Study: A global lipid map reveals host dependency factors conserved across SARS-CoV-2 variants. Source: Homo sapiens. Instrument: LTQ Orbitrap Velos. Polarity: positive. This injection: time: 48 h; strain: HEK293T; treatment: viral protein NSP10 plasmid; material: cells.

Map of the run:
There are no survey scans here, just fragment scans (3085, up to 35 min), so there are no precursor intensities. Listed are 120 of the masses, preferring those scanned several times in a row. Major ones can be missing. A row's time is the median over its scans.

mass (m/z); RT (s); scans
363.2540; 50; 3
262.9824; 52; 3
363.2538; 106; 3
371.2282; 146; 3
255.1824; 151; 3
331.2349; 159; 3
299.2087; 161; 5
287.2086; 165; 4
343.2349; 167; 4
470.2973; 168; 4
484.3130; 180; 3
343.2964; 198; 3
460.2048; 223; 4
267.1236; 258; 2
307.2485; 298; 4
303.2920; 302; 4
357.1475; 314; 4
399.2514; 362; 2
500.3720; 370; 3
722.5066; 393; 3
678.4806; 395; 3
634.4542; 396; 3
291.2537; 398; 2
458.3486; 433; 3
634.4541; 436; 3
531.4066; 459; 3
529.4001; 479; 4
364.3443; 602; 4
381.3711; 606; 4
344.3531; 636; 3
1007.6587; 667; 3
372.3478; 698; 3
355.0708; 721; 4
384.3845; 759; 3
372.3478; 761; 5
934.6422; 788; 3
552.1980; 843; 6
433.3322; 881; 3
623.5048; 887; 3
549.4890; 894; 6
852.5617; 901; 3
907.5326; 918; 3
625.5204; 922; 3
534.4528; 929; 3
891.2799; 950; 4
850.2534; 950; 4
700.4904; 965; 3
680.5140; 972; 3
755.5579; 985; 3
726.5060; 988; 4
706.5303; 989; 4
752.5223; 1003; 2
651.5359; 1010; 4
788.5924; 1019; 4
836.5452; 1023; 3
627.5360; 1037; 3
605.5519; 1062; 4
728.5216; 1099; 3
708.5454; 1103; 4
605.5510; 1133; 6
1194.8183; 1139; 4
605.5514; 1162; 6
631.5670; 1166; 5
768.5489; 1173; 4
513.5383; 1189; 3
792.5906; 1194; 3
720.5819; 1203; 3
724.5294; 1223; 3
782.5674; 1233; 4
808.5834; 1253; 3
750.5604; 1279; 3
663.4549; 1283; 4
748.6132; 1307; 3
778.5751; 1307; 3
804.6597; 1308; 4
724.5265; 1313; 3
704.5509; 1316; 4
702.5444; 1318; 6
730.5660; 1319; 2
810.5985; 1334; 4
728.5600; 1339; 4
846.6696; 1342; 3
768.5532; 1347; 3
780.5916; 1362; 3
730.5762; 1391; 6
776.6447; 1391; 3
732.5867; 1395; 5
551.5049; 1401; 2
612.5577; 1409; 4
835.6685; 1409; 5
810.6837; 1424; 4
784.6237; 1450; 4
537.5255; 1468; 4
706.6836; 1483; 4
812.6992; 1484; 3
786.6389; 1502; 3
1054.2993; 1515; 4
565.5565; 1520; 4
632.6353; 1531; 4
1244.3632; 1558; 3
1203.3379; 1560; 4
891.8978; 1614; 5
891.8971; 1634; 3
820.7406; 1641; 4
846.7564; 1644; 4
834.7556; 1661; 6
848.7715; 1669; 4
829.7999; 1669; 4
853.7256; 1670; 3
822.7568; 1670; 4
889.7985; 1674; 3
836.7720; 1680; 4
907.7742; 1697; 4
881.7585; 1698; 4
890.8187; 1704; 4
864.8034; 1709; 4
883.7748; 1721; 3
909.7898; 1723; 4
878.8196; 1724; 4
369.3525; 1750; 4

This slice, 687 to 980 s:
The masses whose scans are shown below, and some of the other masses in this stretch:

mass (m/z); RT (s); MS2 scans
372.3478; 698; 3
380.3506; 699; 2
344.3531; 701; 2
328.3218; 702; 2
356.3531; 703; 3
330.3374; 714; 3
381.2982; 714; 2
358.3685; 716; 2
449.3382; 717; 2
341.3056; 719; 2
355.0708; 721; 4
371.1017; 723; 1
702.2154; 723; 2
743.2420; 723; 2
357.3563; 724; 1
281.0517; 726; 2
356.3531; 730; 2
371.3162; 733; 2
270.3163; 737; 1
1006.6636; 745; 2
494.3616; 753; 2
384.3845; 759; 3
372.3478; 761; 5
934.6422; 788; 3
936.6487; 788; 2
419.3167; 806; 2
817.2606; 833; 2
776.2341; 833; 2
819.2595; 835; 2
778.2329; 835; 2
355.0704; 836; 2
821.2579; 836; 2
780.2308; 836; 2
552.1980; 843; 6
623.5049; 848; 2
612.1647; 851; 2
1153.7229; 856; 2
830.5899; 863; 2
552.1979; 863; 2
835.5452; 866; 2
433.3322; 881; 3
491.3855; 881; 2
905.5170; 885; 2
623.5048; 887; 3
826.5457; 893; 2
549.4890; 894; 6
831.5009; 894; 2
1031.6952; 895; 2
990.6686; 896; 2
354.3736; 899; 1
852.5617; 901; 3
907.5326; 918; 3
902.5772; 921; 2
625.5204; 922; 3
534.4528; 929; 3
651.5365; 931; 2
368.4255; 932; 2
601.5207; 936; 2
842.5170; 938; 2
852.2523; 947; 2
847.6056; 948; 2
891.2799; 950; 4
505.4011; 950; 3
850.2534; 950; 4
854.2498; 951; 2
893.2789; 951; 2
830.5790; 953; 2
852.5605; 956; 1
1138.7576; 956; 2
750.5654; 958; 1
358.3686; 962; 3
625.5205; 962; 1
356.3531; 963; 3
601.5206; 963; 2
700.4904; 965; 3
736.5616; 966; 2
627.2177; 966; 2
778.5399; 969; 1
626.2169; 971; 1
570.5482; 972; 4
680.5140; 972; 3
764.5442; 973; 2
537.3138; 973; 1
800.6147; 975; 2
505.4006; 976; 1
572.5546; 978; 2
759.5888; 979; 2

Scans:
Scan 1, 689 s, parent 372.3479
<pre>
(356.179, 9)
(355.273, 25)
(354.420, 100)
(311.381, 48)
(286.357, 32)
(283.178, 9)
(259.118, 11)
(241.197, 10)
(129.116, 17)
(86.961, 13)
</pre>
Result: Best ion formula, uncertain: C22H46NO3+. Some main peaks are unassigned, so the spectrum may be mixed.

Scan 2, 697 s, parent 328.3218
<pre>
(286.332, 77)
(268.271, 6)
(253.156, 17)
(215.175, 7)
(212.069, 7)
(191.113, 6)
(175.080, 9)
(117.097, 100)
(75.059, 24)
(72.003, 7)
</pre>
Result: Composition C20H42NO2+; not identified further. Some main peaks are unassigned, so the spectrum may be mixed.

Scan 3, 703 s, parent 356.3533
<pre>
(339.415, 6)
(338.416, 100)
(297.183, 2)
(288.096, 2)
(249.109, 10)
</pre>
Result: Best ion formula, uncertain: C22H46NO2+. Some main peaks are unassigned, so the spectrum may be mixed.

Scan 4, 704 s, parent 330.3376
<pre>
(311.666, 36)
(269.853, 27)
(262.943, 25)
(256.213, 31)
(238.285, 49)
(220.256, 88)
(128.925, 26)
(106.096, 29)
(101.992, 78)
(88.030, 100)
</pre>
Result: Composition C20H44NO2+; not identified further. Some main peaks are unassigned, so the spectrum may be mixed.

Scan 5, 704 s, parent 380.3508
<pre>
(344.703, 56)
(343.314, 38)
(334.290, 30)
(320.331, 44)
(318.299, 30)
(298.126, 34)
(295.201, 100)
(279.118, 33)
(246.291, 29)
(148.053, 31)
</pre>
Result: Best ion formula, uncertain: C22H47NNaO2+. This ion alone may not settle the call. Some main peaks are unassigned, so the spectrum may be mixed.

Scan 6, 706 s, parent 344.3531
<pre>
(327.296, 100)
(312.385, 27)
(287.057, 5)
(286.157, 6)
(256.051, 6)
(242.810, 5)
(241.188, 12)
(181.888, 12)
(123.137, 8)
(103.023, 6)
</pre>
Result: Best ion formula, uncertain: C21H46NO2+. Some main peaks are unassigned, so the spectrum may be mixed.

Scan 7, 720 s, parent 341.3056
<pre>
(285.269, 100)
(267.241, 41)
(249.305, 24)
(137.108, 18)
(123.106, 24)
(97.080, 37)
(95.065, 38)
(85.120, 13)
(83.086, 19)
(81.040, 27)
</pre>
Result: Composition C21H41O3+; not identified further. A better scan would help confirm this. Some main peaks are unassigned, so the spectrum may be mixed.

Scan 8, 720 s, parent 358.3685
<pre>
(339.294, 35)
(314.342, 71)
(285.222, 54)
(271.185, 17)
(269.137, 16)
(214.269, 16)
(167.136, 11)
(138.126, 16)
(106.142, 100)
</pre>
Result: Best ion formula, uncertain: C22H48NO2+.

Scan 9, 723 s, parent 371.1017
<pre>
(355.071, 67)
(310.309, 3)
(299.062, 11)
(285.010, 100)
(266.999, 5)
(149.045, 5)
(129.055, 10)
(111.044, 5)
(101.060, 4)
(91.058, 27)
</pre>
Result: Likely siloxane background ion. A better scan would help confirm this. Confidence 0.91.

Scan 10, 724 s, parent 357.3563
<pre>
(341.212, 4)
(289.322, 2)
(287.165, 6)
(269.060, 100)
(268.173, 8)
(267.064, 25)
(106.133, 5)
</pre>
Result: Best ion formula, uncertain: C22H46NO2+. The selected precursor is its M+1 isotope peak.

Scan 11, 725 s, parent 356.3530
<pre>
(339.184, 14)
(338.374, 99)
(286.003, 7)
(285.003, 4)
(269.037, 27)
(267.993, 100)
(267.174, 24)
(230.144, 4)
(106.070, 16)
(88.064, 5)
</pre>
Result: Composition C22H46NO2+; not identified further. Some main peaks are unassigned, so the spectrum may be mixed.

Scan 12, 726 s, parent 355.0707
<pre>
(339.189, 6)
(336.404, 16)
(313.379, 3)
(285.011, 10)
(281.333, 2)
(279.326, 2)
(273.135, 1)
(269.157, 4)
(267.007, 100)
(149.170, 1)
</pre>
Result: Likely siloxane background ion. A better scan would help confirm this. Confidence 0.93.

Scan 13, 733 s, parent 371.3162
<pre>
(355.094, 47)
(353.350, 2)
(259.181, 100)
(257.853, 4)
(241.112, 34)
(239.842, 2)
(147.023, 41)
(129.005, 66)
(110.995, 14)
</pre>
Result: Composition C22H43O4+; not identified further. A better scan would help confirm this. Some main peaks are unassigned, so the spectrum may be mixed.

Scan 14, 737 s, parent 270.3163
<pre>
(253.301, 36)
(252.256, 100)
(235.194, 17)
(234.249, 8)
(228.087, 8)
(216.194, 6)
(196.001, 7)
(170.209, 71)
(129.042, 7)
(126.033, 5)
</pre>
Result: Best ion formula, uncertain: C18H40N+. Some main peaks are unassigned, so the spectrum may be mixed.

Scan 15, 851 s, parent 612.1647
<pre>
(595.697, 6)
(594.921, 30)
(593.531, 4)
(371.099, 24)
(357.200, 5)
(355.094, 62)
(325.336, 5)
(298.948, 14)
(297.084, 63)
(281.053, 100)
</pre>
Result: Likely siloxane background ion. A better scan would help confirm this. Confidence 0.93.

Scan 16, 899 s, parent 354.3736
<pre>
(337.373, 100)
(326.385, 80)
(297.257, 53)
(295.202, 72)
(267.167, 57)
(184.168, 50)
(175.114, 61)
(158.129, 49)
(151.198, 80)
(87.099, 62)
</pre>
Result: Best ion formula, uncertain: C23H48NO+. Some main peaks are unassigned, so the spectrum may be mixed.

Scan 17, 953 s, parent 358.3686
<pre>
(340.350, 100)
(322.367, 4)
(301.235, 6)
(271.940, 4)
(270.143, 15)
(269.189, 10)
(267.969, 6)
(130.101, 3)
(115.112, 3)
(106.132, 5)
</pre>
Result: Composition C22H48NO2+; not identified further.

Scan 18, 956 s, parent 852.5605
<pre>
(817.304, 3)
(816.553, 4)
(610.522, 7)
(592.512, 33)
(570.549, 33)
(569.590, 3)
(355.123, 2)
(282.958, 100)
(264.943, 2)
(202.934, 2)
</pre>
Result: Best ion formula, uncertain: C43H83NO13P+. A better scan would help confirm this.

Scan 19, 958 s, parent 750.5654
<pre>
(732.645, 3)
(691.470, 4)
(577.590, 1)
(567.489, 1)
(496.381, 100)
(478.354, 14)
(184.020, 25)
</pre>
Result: Best ion formula, uncertain: C40H81NO9P+. A better scan would help confirm this.

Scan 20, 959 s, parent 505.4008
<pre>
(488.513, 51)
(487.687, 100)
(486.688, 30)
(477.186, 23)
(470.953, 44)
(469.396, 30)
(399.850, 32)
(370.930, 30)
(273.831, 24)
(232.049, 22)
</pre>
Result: Best ion formula, uncertain: C30H53N2O4+. A better scan would help confirm this. Some main peaks are unassigned, so the spectrum may be mixed.

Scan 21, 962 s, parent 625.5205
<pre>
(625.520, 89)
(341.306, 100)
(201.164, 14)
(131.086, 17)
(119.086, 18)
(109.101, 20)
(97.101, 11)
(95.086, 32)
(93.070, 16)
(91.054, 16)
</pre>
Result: Best ion formula, uncertain: C41H69O4+.
Fragment ions:
91.054 C7H7+
93.070 C7H9+
95.086 C7H11+
97.101 C7H13+
109.101 C8H13+
119.086 C9H11+
131.086 C10H11+
201.164 C15H21+
341.306 C21H41O3+
625.520 precursor

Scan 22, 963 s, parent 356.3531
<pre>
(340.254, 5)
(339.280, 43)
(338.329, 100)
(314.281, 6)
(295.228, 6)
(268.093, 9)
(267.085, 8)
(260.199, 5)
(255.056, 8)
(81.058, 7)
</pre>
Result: Best ion formula, uncertain: C22H46NO2+. Some main peaks are unassigned, so the spectrum may be mixed.

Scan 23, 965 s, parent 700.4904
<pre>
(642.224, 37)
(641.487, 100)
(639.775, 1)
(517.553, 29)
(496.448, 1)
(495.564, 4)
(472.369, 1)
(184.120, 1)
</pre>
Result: Best ion formula, uncertain: C36H72NNaO8P+. A better scan would help confirm this.

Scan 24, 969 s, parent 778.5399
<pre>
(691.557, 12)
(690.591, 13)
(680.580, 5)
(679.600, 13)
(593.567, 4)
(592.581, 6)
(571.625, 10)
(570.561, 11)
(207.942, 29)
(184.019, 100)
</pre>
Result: Best ion formula, uncertain: C44H77NO8P+. Some main peaks are unassigned, so the spectrum may be mixed.

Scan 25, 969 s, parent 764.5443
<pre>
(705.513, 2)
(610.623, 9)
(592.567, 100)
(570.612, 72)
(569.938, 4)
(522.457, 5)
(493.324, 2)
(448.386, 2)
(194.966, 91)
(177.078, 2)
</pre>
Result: Best ion formula, uncertain: C40H79NO10P+. A better scan would help confirm this.

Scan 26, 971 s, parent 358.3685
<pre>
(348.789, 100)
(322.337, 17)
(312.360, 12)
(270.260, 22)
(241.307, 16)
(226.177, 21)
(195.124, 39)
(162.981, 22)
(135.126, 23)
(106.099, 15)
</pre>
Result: Best ion formula, uncertain: C22H48NO2+. Some main peaks are unassigned, so the spectrum may be mixed.

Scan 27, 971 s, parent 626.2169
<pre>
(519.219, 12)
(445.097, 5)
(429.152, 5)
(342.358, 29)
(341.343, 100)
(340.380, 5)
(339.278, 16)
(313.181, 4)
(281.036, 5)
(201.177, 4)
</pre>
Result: Likely siloxane background ion. A better scan would help confirm this. Confidence 0.93.

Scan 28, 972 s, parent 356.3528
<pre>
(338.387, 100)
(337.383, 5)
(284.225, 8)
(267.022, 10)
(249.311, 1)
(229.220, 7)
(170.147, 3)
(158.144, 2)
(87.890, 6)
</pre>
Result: Composition C22H46NO2+; not identified further. Some main peaks are unassigned, so the spectrum may be mixed.

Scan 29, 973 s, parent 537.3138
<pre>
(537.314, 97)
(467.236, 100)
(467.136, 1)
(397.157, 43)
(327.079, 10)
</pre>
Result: Best ion formula, uncertain: C33H46O4P+. Confidence 0.81. Likely class: Organic phosphoric acids and derivatives.
Fragment ions:
327.079 C18H16O4P+
397.157 C23H26O4P+ loss of C10H20
467.236 C28H36O4P+ loss of C5H10
537.314 precursor
Ranked candidates for C33H45O4P [M+H]+:
tris[4-(2-methylbutan-2-yl)phenyl] phosphate, CCC(C)(C)c1ccc(OP(=O)(Oc2ccc(C(C)(C)CC)cc2)Oc2ccc(C(C)(C)CC)cc2)cc1, p=0.36
tris[2-(2-methylbutan-2-yl)phenyl] phosphate, CCC(C)(C)c1ccccc1OP(=O)(Oc1ccccc1C(C)(C)CC)Oc1ccccc1C(C)(C)CC, p=0.10
tris(2-pentylphenyl) phosphate, CCCCCc1ccccc1OP(=O)(Oc1ccccc1CCCCC)Oc1ccccc1CCCCC, p=0.04
tris(4-pentylphenyl) phosphate, CCCCCc1ccc(OP(=O)(Oc2ccc(CCCCC)cc2)Oc2ccc(CCCCC)cc2)cc1, p=0.04
other, p=0.46

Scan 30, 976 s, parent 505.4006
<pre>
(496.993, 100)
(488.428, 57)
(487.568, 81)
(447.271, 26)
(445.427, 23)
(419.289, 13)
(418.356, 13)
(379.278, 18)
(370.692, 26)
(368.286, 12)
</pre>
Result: Best ion formula, uncertain: C30H53N2O4+. A better scan would help confirm this. Some main peaks are unassigned, so the spectrum may be mixed.

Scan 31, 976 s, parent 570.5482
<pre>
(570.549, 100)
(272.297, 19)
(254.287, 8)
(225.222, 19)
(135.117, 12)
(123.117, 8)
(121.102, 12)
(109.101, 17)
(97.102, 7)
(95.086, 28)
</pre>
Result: By mass alone: 135.117 C10H15+, 123.117 C9H15+, 121.102 C9H13+, 109.101 C8H13+, 97.102 C7H13+, 95.086 C7H11+.

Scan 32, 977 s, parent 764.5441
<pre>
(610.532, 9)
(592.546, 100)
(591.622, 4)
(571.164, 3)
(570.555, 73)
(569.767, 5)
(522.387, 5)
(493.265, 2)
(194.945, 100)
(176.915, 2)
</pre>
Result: Best ion formula, uncertain: C40H79NO10P+. A better scan would help confirm this.

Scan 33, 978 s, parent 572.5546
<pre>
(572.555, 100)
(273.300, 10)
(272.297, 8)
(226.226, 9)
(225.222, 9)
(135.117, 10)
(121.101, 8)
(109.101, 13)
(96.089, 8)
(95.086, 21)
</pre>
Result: By mass alone: 135.117 C10H15+, 121.101 C9H13+, 109.101 C8H13+, 95.086 C7H11+.

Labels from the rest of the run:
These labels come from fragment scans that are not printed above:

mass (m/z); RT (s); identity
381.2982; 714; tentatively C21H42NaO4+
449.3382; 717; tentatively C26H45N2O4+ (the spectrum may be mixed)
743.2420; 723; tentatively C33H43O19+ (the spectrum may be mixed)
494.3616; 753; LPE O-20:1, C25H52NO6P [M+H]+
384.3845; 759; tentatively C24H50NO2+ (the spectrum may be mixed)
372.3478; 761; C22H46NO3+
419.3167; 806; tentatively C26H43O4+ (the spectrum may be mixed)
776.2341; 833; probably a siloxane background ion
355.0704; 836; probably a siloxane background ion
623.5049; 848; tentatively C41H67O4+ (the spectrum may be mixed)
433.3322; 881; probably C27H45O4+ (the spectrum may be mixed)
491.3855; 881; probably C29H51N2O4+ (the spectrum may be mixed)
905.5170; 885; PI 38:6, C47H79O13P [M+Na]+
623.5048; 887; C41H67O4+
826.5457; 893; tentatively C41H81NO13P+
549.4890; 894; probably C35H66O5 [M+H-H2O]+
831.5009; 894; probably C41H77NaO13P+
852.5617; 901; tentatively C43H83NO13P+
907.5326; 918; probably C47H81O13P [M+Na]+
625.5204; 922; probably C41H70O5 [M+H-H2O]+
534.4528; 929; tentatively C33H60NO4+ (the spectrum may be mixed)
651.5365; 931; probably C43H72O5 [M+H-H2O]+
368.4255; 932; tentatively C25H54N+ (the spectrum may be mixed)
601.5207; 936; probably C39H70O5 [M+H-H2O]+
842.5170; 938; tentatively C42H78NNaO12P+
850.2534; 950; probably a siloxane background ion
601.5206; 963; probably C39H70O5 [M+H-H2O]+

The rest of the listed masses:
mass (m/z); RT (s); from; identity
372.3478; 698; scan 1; tentatively C22H46NO3+ (the spectrum may be mixed)
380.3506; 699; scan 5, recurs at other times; tentatively C22H47NNaO2+ (the spectrum may be mixed) (perhaps background, or a peak's tail)
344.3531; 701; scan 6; tentatively C21H46NO2+ (the spectrum may be mixed)
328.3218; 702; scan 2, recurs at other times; probably C20H42NO2+ (the spectrum may be mixed) (perhaps background, or a peak's tail)
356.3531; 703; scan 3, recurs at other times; tentatively C22H46NO2+ (the spectrum may be mixed) (perhaps background, or a peak's tail)
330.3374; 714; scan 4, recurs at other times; probably C20H44NO2+ (the spectrum may be mixed) (perhaps background, or a peak's tail)
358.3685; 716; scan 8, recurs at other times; tentatively C22H48NO2+ (perhaps background, or a peak's tail)
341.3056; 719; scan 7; probably C21H41O3+ (the spectrum may be mixed)
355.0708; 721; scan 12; probably a siloxane background ion
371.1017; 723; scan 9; probably a siloxane background ion
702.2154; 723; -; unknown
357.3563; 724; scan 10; perhaps an isotope peak of C22H46NO2+
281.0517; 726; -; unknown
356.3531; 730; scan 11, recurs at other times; probably C22H46NO2+ (the spectrum may be mixed) (perhaps background, or a peak's tail)
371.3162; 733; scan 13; probably C22H43O4+ (the spectrum may be mixed)
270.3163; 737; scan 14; tentatively C18H40N+ (the spectrum may be mixed)
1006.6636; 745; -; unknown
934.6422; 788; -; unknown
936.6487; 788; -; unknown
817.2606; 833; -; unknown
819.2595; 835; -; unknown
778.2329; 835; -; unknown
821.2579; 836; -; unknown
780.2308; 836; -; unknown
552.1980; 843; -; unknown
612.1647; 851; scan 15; probably a siloxane background ion
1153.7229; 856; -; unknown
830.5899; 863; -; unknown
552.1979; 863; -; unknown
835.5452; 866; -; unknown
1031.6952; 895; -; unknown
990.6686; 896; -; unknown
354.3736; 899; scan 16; tentatively C23H48NO+ (the spectrum may be mixed)
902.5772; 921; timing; probably [M+NH4]+ of the molecule that gives 907.5326 (C47H81O13P)
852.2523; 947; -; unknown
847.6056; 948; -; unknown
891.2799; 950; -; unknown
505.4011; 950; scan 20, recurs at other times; tentatively C30H53N2O4+ (the spectrum may be mixed) (perhaps background, or a peak's tail)
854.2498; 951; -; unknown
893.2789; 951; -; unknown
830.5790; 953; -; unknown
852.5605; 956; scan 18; tentatively C43H83NO13P+
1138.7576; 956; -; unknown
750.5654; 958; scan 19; tentatively C40H81NO9P+
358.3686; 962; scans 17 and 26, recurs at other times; probably C22H48NO2+ (perhaps background, or a peak's tail)
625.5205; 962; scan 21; tentatively C41H69O4+
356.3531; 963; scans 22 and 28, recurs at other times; tentatively C22H46NO2+ (the spectrum may be mixed) (perhaps background, or a peak's tail)
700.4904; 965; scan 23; tentatively C36H72NNaO8P+
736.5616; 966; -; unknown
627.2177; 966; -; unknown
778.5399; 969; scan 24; tentatively C44H77NO8P+ (the spectrum may be mixed)
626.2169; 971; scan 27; probably a siloxane background ion
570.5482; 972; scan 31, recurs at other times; unknown (perhaps background, or a peak's tail)
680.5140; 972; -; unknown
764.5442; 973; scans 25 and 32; tentatively C40H79NO10P+
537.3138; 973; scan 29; tentatively C33H46O4P+
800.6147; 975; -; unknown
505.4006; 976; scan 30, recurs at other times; tentatively C30H53N2O4+ (the spectrum may be mixed) (perhaps background, or a peak's tail)
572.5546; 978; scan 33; unknown
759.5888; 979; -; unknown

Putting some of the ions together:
- At 918 s, 2 masses probably come from one molecule, C47H81O13P: 907.5326 [M+Na]+ and 902.5772 [M+NH4]+.